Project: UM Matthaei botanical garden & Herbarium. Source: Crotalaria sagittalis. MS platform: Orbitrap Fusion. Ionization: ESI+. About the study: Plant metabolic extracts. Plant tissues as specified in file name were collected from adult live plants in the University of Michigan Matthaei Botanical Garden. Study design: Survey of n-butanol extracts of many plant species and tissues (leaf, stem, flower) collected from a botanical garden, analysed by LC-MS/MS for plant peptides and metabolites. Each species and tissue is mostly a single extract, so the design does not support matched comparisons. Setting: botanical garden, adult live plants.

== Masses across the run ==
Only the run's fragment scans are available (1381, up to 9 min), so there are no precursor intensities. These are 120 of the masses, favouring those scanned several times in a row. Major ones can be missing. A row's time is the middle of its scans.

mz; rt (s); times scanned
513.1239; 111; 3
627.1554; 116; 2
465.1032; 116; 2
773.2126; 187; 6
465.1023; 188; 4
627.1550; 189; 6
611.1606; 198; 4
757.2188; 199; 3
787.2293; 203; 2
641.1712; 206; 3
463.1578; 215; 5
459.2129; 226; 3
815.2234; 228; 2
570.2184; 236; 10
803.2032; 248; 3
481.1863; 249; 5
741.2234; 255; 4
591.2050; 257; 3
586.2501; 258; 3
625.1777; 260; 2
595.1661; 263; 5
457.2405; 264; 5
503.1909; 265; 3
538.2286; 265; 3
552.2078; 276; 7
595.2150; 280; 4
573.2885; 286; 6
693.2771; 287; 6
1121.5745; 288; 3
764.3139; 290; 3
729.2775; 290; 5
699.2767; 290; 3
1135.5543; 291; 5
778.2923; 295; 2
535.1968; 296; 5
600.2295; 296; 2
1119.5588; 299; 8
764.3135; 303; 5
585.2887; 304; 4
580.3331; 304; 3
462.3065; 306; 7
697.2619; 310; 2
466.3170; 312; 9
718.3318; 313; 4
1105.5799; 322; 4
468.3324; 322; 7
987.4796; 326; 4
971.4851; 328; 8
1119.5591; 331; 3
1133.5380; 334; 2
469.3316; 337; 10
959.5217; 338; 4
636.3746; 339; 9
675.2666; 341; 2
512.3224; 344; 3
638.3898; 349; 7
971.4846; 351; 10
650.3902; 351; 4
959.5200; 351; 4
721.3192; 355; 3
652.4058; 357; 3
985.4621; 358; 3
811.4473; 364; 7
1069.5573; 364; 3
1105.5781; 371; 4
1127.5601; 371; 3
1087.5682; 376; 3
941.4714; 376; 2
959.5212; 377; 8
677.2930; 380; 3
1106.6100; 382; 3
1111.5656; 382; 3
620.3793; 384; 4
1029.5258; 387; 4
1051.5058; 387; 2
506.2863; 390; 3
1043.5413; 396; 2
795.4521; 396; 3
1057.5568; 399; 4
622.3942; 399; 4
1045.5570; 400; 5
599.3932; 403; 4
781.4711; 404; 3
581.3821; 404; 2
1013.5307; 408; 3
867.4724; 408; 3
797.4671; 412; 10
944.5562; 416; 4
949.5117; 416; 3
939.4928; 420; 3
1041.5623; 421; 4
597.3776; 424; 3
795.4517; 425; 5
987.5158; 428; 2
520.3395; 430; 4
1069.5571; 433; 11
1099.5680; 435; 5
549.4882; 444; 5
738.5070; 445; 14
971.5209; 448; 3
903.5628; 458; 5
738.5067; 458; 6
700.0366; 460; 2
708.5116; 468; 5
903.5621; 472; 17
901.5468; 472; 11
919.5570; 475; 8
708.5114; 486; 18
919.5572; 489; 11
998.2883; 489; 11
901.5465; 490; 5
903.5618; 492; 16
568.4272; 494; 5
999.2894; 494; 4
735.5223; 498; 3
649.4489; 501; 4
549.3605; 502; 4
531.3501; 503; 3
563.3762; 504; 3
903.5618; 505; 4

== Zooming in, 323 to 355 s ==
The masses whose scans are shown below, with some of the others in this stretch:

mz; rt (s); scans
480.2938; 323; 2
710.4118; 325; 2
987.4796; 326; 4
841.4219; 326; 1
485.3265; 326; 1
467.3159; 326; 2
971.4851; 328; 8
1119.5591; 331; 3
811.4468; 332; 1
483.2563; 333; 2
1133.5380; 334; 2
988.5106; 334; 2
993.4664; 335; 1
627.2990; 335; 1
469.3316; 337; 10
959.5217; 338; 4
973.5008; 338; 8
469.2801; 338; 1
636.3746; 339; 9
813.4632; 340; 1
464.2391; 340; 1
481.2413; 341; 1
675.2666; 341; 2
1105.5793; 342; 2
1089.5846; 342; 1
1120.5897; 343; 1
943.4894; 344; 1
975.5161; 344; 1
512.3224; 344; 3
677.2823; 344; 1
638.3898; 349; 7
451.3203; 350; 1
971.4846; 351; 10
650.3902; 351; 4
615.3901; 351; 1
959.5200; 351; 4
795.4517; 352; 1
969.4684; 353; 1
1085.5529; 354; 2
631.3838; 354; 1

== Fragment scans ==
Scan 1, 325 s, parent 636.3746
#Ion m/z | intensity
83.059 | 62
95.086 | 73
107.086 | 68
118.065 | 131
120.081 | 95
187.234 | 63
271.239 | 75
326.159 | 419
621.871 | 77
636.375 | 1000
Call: Small ions: 120.081 C8H10N+, 118.065 C8H8N+, 107.086 C8H11+, 95.086 C7H11+. No formula scored well. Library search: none.

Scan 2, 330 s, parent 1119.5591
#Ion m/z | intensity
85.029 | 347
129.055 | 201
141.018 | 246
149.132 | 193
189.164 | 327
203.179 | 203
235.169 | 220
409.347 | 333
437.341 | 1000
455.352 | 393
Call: [M+H]+ of C54H86O24; a weak lead is Lablaboside B, CC1OC(OC2C(OC3C(OC4CCC5(C)C(CCC6(C)C5CC=C5C7CC(C)(C)CCC7(C(=O)OC7OC(CO)C(O)C(O)C7O)CCC56C)C4(C)CO)OC(C(=O)O)C(O)C3O)OC(CO)C(O)C2O)C(O)C(O)C1O or something close to it. Estimated probability 0.52. Likely class: Prenol lipids.

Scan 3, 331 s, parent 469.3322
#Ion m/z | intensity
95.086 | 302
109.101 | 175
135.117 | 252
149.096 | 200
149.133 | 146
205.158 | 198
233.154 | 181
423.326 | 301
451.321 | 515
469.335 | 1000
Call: Neutral losses: H2O to 451.321, CH2O2 to 423.326. Small ions: 135.117 C10H15+, 109.101 C8H13+, 95.086 C7H11+. No formula scored well. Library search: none.

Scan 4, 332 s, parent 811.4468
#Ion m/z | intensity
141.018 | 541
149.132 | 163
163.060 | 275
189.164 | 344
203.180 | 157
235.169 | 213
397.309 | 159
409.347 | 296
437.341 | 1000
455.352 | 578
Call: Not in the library, but it fragments like (3beta,5xi,9xi)-3-{[2-O-(beta-D-Glucopyranosyl)-beta-D-glucopyranosyl]oxy}-23-hydroxyolean-12-en-28-oic acid (CC1(C)CCC2(C(=O)O)CCC3(C)C(=CCC4C5(C)CCC(OC6OC(CO)C(O)C(O)C6OC6OC(CO)C(O)C(O)C6O)C(C)(CO)C5CCC43C)C2C1) offset by +13.9793 = +O -H2. So [M+H]+ of C42H66O15. Suggests CH2 oxidized to a carbonyl. The link is tentative.

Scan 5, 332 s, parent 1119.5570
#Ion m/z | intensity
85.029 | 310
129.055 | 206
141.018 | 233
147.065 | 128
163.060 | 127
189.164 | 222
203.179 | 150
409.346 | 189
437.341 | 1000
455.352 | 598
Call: [M+H]+ of C54H86O24; a weak lead is Lablaboside B, CC1OC(OC2C(OC3C(OC4CCC5(C)C(CCC6(C)C5CC=C5C7CC(C)(C)CCC7(C(=O)OC7OC(CO)C(O)C(O)C7O)CCC56C)C4(C)CO)OC(C(=O)O)C(O)C3O)OC(CO)C(O)C2O)C(O)C(O)C1O or something close to it. Estimated probability 0.52. Likely class: Prenol lipids.

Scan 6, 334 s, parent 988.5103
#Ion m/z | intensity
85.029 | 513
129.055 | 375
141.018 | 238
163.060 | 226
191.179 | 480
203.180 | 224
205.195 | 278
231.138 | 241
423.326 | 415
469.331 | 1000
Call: C48H78NO20+; most likely C48H74O20 as [M+NH4]+. No structure assigned. Estimated probability 0.99.

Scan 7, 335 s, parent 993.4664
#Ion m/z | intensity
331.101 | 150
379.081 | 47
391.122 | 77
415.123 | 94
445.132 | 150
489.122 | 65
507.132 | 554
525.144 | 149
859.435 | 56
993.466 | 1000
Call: Elutes with scan 6, and together they fit one molecule, C48H74O20, as [M+NH4]+ there and [M+Na]+ here. The ion is then C48H74NaO20+.
Candidates for C48H74O20 [M+Na]+, with the chance of each:
  CC1OC(OC2C(OC3C(OC4CCC5(C)C(CCC6(C)C5CC=C5C7CC(C)(C(=O)O)CC(=O)C7(C)CCC56C)C4(C)CO)OC(C(=O)O)C(O)C3O)OC(CO)C(O)C2O)C(O)C(O)C1O 6%
  CC1OC(OC2C(O)C(C(=O)O)OC(OC3CCC4(C)C(CCC5(C)C4CC=C4C6CC(C)(C)CCC6(C(=O)O)C(O)CC45C)C3(C)C=O)C2OC2OC(CO)C(O)C(O)C2O)C(O)C(O)C1O 5%
  CC1OC(OC2C(OC3C(OC4CCC5(C)C(CCC6(C)C5CC=C5C7CC(C)(CO)C(O)CC78CC(OC8=O)C56C)C4(C)C)OC(C(=O)O)C(O)C3O)OC(CO)C(O)C2O)C(O)C(O)C1O 4%
  not listed 85%

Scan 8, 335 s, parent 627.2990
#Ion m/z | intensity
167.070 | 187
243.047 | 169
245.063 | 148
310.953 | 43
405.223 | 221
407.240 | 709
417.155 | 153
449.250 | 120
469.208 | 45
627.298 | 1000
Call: C29H48NaO13+; most likely C29H48O13 as [M+Na]+. No structure assigned. Estimated probability 0.78. Likely class: Prenol lipids. This scan alone may not settle the call.

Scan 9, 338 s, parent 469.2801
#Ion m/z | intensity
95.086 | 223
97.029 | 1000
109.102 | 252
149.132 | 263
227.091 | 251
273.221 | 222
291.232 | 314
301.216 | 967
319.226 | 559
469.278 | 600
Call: Best ion formula, uncertain: C25H41O8+. Estimated probability 0.68.

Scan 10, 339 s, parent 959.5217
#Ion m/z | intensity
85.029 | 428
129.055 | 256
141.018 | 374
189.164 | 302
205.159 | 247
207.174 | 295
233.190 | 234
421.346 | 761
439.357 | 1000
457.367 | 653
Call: C48H79O19+; most likely C48H78O19 as [M+H]+. No structure assigned. Estimated probability 0.99.
Candidates for C48H78O19 [M+H]+, with the chance of each:
  CC1OC(OC2C(OC3C(OC4CCC5(C)C(CCC6(C)C5CC=C5C7CC(C)(CO)CC(O)C7(C)CCC56C)C4(C)CO)OC(C(=O)O)C(O)C3O)OC(CO)C(O)C2O)C(O)C(O)C1O 20%
  soyasaponin A3, CC1OC(OC2C(OC3C(OC4CCC5(C)C(CCC6(C)C5CC=C5C7CC(C)(C)C(O)C(O)C7(C)CCC56C)C4(C)CO)OC(C(=O)O)C(O)C3O)OC(CO)C(O)C2O)C(O)C(O)C1O 10%
  not listed 70%

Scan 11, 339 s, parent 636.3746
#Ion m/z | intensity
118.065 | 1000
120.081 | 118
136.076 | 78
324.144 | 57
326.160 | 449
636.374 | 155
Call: Small ions: 136.076 C8H10NO+, 120.081 C8H10N+, 118.065 C8H8N+. Formula candidates: C34H54NO10+, score 0.71. Top candidate: [M+NH4]+ of C34H50O10. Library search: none.

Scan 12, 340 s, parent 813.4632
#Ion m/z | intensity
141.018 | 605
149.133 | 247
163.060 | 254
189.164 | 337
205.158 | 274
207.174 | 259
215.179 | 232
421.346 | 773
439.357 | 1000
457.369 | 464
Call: [M+H]+ of C42H68O15; a weak lead is Kudzusaponin SA1, CC1(C)CC2C3=CCC4C5(C)CCC(OC6OC(C(=O)O)C(O)C(O)C6OC6OC(CO)C(O)C(O)C6O)C(C)(CO)C5CCC4(C)C3(C)CCC2(C)C(O)C1O or something close to it. Estimated probability 0.52.
Candidates for C42H68O15 [M+H]+, with the chance of each:
  Kudzusaponin SA1, CC1(C)CC2C3=CCC4C5(C)CCC(OC6OC(C(=O)O)C(O)C(O)C6OC6OC(CO)C(O)C(O)C6O)C(C)(CO)C5CCC4(C)C3(C)CCC2(C)C(O)C1O 16%
  not listed 84%

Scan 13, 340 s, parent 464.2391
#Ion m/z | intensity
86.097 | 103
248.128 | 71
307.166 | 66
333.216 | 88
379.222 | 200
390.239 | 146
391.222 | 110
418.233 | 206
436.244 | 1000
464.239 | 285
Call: C23H34N3O7+; most likely C23H33N3O7 as [M+H]+. No structure assigned. Estimated probability 0.94. Likely class: Carboxylic acids and derivatives.

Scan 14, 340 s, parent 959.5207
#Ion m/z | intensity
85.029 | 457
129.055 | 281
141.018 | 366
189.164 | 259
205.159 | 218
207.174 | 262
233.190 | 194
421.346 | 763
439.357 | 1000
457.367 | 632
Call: C48H79O19+; most likely C48H78O19 as [M+H]+. No structure assigned. Estimated probability 0.99.
Candidates for C48H78O19 [M+H]+, with the chance of each:
  CC1OC(OC2C(OC3C(OC4CCC5(C)C(CCC6(C)C5CC=C5C7CC(C)(CO)CC(O)C7(C)CCC56C)C4(C)CO)OC(C(=O)O)C(O)C3O)OC(CO)C(O)C2O)C(O)C(O)C1O 20%
  soyasaponin A3, CC1OC(OC2C(OC3C(OC4CCC5(C)C(CCC6(C)C5CC=C5C7CC(C)(C)C(O)C(O)C7(C)CCC56C)C4(C)CO)OC(C(=O)O)C(O)C3O)OC(CO)C(O)C2O)C(O)C(O)C1O 10%
  not listed 70%

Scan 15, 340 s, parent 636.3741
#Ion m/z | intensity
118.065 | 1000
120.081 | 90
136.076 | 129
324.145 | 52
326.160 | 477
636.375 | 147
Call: Small ions: 120.081 C8H10N+, 118.065 C8H8N+. Formula candidates: C34H54NO10+, score 0.73. Top candidate: [M+NH4]+ of C34H50O10. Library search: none.

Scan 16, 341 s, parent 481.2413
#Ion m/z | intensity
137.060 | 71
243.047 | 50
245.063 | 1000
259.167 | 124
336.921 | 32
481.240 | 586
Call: C23H38NaO9+; most likely C23H38O9 as [M+Na]+. No structure assigned. Estimated probability 0.89.

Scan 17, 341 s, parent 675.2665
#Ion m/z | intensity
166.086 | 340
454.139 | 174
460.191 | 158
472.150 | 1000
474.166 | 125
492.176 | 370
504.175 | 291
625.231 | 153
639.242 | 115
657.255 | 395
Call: Neutral losses: H2O to 657.255. C35H39N4O10+; most likely C35H38N4O10 as [M+H]+. No structure assigned. Estimated probability 0.87. Likely class: Tetrapyrroles and derivatives.

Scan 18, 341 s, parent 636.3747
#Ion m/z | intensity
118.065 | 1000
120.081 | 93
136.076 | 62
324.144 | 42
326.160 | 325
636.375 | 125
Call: Small ions: 120.081 C8H10N+, 118.065 C8H8N+. Formula candidates: C34H54NO10+, score 0.67. Top candidate: [M+NH4]+ of C34H50O10. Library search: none.

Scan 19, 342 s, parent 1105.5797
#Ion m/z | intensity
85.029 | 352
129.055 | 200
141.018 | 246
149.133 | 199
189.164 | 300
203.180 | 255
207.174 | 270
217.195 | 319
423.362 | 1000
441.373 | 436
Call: C54H89O23+; most likely C54H88O23 as [M+H]+. No structure assigned. Estimated probability 0.97. Likely class: Prenol lipids.
Candidates for C54H88O23 [M+H]+, with the chance of each:
  Primulic acid, CC1OC(OC2C(OC3CCC4(C)C(CCC5(C)C4CC=C4C6CC(C)(C)CCC6(CO)C(O)CC45C)C3(C)C)OC(C(=O)O)C(OC3OC(COC4OC(CO)C(O)C(O)C4O)C(O)C(O)C3O)C2O)C(O)C(O)C1O 26%
  CC1OC(OC2C(OC3OC(CO)C(O)C(O)C3OC3OC(CO)C(O)C(O)C3O)OC(C(=O)OC3CCC4(C)C(CCC5(C)C4CC=C4C6CC(C)(C)CCC6(CO)C(O)CC45C)C3(C)C)C(O)C2O)C(O)C(O)C1O 6%
  not listed 68%

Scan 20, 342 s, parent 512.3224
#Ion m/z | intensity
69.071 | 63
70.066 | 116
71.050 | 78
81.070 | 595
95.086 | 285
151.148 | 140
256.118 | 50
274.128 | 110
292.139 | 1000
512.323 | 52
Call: Small ions: 151.148 C11H19+, 95.086 C7H11+, 81.070 C6H9+, 71.050 C4H7O+, 70.066 C4H8N+. Formula candidates: C27H46NO8+, score 0.70. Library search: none.

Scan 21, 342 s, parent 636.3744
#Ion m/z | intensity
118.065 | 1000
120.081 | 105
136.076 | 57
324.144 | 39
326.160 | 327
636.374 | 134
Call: Small ions: 136.076 C8H10NO+, 120.081 C8H10N+, 118.065 C8H8N+. Formula candidates: C34H54NO10+, score 0.75. Top candidate: [M+NH4]+ of C34H50O10. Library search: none.

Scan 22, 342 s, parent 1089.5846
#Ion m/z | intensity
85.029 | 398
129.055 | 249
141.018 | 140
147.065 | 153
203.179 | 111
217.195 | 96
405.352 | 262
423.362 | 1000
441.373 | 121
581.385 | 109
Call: [M+H]+ of C54H88O22; a weak lead is CC1OC(OC2C(OC3C(OC4CCC5(C)C(CCC6(C)C5CC=C5C7CC(C)(C)CC(OC8OC(C)C(O)C(O)C8O)C7(C)CCC56C)C4(C)CO)OC(C(=O)O)C(O)C3O)OC(CO)C(O)C2O)C(O)C(O)C1O or something close to it. Estimated probability 0.52.

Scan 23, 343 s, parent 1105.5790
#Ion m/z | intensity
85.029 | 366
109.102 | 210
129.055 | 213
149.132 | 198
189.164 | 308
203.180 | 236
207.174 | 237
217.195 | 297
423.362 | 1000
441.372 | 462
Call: C54H89O23+; most likely C54H88O23 as [M+H]+. No structure assigned. Estimated probability 0.96. Likely class: Prenol lipids.
Candidates for C54H88O23 [M+H]+, with the chance of each:
  Primulic acid, CC1OC(OC2C(OC3CCC4(C)C(CCC5(C)C4CC=C4C6CC(C)(C)CCC6(CO)C(O)CC45C)C3(C)C)OC(C(=O)O)C(OC3OC(COC4OC(CO)C(O)C(O)C4O)C(O)C(O)C3O)C2O)C(O)C(O)C1O 26%
  CC1OC(OC2C(OC3OC(CO)C(O)C(O)C3OC3OC(CO)C(O)C(O)C3O)OC(C(=O)OC3CCC4(C)C(CCC5(C)C4CC=C4C6CC(C)(C)CCC6(CO)C(O)CC45C)C3(C)C)C(O)C2O)C(O)C(O)C1O 6%
  not listed 68%

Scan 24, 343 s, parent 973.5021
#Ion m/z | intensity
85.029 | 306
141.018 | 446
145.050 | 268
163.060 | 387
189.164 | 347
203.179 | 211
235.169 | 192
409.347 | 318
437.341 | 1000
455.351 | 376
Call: [M+H]+ of C48H76O20; a weak lead is CC1(C)CCC2(C(=O)OC3OC(CO)C(O)C(O)C3O)CCC3(C)C(=CCC4C5(C)CCC(OC6OC(CO)C(O)C(OC7OC(C(=O)O)C(O)C(O)C7O)C6O)C(C)(CO)C5CCC43C)C2C1 or something close to it. Estimated probability 0.52. Likely class: Prenol lipids.

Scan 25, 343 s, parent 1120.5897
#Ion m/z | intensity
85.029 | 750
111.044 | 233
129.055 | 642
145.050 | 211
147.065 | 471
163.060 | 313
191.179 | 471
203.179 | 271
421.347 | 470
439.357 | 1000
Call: C54H90NO23+; most likely C54H86O23 as [M+NH4]+. No structure assigned. Estimated probability 0.96. Likely class: Prenol lipids.
Candidates for C54H86O23 [M+NH4]+, with the chance of each:
  Cyaonoside A, CC1OC(OC2C(O)C(C(=O)O)OC(OC3CCC4(C)C(CCC5(C)C4CC=C4C6CC(C)(C)CCC6(C(=O)OC6OC(CO)C(O)C(O)C6O)CCC45C)C3(C)C)C2OC2OC(CO)C(O)C(O)C2O)C(O)C(O)C1O 21%
  CC1OC(OC2C(OC3C(OC4CCC5(C)C(CCC6(C)C5CC=C5C7CC(C)(C)CCC7(C(=O)OC7OC(CO)C(O)C(O)C7O)CCC56C)C4(C)C)OC(C(=O)O)C(O)C3O)OC(CO)C(O)C2O)C(O)C(O)C1O 19%
  CC1OC(OC2C(O)C(CO)OC(OC3C(OC4CCC5(C)C(CCC6(C)C5CC=C5C7CC(C)(C)CCC7(C(=O)OC7OC(CO)C(O)C(O)C7O)CCC56C)C4(C)C)OC(C(=O)O)C(O)C3O)C2O)C(O)C(O)C1O 9%
  CC1OC(OC2C(CO)OC(OC(=O)C34CCC(C)(C)CC3C3=CCC5C6(C)CCC(OC7OC(C(=O)O)C(O)C(O)C7OC7OC(CO)C(O)C(O)C7O)C(C)(C)C6CCC5(C)C3(C)CC4)C(O)C2O)C(O)C(O)C1O 6%
  not listed 45%

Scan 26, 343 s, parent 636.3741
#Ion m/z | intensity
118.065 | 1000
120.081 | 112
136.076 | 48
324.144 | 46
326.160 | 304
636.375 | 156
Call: Small ions: 120.081 C8H10N+, 118.065 C8H8N+. Formula candidates: C34H54NO10+, score 0.75. Top candidate: [M+NH4]+ of C34H50O10. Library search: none.

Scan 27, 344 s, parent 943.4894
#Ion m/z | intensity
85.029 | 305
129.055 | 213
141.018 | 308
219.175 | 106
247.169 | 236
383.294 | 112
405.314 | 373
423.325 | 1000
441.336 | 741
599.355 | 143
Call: C47H75O19+; most likely C47H74O19 as [M+H]+. No structure assigned. Estimated probability 0.95. Likely class: Organooxygen compounds.

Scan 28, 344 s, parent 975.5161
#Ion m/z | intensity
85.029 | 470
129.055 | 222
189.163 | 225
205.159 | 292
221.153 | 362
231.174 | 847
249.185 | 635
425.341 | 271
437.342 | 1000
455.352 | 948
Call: [M+H]+ of C48H78O20; a weak lead is CC1OC(OC2C(OC3C(OC4CCC5(C)C(CCC6(C)C5CC=C5C7CC(C)(CO)C(O)C(O)C7(C)CCC56C)C4(C)CO)OC(C(=O)O)C(O)C3O)OC(CO)C(O)C2O)C(O)C(O)C1O or something close to it. Estimated probability 0.51. Likely class: Prenol lipids.

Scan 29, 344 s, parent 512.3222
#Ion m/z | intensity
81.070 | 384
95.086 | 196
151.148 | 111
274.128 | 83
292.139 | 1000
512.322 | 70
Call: Best ion formula, uncertain: C27H46NO8+. Another ion of the same compound would help confirm this. Estimated probability 0.58.

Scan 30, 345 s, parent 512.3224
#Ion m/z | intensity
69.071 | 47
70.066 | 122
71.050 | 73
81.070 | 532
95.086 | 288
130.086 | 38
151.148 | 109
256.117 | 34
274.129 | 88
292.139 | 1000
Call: Small ions: 151.148 C11H19+, 95.086 C7H11+, 81.070 C6H9+, 71.050 C4H7O+, 70.066 C4H8N+. Formula candidates: C27H46NO8+, score 0.69. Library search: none.

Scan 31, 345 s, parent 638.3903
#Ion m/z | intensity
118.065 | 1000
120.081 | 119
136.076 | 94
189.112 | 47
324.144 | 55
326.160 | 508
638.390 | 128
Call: Small ions: 136.076 C8H10NO+, 120.081 C8H10N+, 118.065 C8H8N+. Formula candidates: C34H56NO10+, score 0.70. Top candidate: [M+NH4]+ of C34H52O10. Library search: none.

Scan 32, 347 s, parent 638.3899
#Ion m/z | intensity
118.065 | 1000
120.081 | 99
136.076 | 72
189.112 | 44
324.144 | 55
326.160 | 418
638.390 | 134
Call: Small ions: 120.081 C8H10N+, 118.065 C8H8N+. Formula candidates: C34H56NO10+, score 0.75. Top candidate: [M+NH4]+ of C34H52O10. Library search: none.

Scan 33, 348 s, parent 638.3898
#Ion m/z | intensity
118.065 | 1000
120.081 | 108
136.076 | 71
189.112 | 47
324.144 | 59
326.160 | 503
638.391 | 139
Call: Small ions: 120.081 C8H10N+, 118.065 C8H8N+. Formula candidates: C34H56NO10+, score 0.72. Top candidate: [M+NH4]+ of C34H52O10. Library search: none.

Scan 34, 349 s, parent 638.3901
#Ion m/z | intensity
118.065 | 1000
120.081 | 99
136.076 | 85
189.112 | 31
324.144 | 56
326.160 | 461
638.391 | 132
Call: Small ions: 136.076 C8H10NO+, 120.081 C8H10N+, 118.065 C8H8N+. Formula candidates: C34H56NO10+, score 0.74. Top candidate: [M+NH4]+ of C34H52O10. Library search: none.

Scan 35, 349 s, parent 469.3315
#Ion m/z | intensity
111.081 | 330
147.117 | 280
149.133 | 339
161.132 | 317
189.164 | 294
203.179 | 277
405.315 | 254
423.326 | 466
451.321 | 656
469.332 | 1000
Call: The ion is C30H45O4+. Estimated probability 1.00. Likely class: Prenol lipids. Possibly formed in the source.

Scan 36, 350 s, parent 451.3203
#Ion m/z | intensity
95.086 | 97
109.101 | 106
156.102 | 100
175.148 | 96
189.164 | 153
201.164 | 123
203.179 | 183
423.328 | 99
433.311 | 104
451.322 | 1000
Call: The ion is C30H43O3+. Possibly formed in the source. Estimated probability 1.00.

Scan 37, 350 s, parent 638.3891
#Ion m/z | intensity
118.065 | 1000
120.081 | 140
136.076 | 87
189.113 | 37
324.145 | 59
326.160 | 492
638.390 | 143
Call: Small ions: 120.081 C8H10N+, 118.065 C8H8N+. Formula candidates: C34H56NO10+, score 0.75. Top candidate: [M+NH4]+ of C34H52O10. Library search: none.

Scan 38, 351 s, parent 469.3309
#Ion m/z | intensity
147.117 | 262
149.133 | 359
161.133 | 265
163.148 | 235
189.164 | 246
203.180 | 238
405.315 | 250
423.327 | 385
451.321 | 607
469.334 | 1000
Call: The ion is C30H45O4+. Estimated probability 1.00. Likely class: Prenol lipids. Possibly formed in the source.

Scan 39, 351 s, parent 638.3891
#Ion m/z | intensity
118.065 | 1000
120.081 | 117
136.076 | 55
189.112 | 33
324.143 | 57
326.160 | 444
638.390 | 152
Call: Small ions: 136.076 C8H10NO+, 120.081 C8H10N+, 118.065 C8H8N+. Formula candidates: C34H56NO10+, score 0.72. Top candidate: [M+NH4]+ of C34H52O10. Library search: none.

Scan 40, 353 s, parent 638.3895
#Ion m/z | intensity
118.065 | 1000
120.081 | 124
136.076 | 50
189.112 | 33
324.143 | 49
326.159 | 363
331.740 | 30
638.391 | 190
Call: Best ion formula, uncertain: C34H56NO10+. Another ion of the same compound would help confirm this. Estimated probability 0.70.

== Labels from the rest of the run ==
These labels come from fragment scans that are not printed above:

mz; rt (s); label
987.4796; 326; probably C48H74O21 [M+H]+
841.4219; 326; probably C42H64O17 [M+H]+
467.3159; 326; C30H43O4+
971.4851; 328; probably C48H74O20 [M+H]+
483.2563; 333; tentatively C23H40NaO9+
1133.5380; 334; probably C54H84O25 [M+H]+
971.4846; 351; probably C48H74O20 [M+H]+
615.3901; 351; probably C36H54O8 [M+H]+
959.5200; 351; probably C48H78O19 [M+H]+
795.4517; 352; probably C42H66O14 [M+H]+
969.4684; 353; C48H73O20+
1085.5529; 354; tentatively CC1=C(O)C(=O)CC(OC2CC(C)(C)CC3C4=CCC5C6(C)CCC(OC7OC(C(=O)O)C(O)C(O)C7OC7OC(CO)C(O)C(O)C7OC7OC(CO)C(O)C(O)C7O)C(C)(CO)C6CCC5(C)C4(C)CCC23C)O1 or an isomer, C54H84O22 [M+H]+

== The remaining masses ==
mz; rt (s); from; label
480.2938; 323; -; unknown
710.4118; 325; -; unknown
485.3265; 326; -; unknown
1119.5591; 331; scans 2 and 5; tentatively Lablaboside B or an isomer, C54H86O24 [M+H]+
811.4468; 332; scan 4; probably C42H66O15 [M+H]+
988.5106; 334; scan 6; probably C48H74O20 [M+NH4]+
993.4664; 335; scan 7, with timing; probably [M+Na]+ of the molecule that gives 988.5106 (C48H74O20)
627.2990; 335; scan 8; probably C29H48O13 [M+Na]+
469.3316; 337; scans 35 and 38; C30H45O4+
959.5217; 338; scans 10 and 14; probably C48H78O19 [M+H]+
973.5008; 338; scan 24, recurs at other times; tentatively CC1(C)CCC2(C(=O)OC3OC(CO)C(O)C(O)C3O)CCC3(C)C(=CCC4C5(C)CCC(OC6OC(CO)C(O)C(OC7OC(C(=O)O)C(O)C(O)C7O)C6O)C(C)(CO)C5CCC43C)C2C1 or an isomer, C48H76O20 [M+H]+ (perhaps background, or a peak's tail)
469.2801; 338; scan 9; tentatively C25H41O8+
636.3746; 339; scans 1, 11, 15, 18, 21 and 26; unknown
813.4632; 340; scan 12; tentatively Kudzusaponin SA1 or an isomer, C42H68O15 [M+H]+
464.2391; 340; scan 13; probably C23H33N3O7 [M+H]+
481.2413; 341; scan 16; probably C23H38O9 [M+Na]+
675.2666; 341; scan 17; probably C35H38N4O10 [M+H]+
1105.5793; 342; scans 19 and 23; probably C54H88O23 [M+H]+
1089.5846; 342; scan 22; tentatively CC1OC(OC2C(OC3C(OC4CCC5(C)C(CCC6(C)C5CC=C5C7CC(C)(C)CC(OC8OC(C)C(O)C(O)C8O)C7(C)CCC56C)C4(C)CO)OC(C(=O)O)C(O)C3O)OC(CO)C(O)C2O)C(O)C(O)C1O or an isomer, C54H88O22 [M+H]+
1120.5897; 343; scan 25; probably C54H86O23 [M+NH4]+
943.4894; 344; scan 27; probably C47H74O19 [M+H]+
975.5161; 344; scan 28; tentatively CC1OC(OC2C(OC3C(OC4CCC5(C)C(CCC6(C)C5CC=C5C7CC(C)(CO)C(O)C(O)C7(C)CCC56C)C4(C)CO)OC(C(=O)O)C(O)C3O)OC(CO)C(O)C2O)C(O)C(O)C1O or an isomer, C48H78O20 [M+H]+
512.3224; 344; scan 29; tentatively C27H46NO8+
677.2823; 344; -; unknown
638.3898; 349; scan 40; tentatively C34H56NO10+
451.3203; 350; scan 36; C30H43O3+
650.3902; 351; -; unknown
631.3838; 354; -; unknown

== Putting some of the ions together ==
- At 334 s, 2 masses probably come from one molecule, C48H74O20: 988.5106 [M+NH4]+ and 993.4664 [M+Na]+.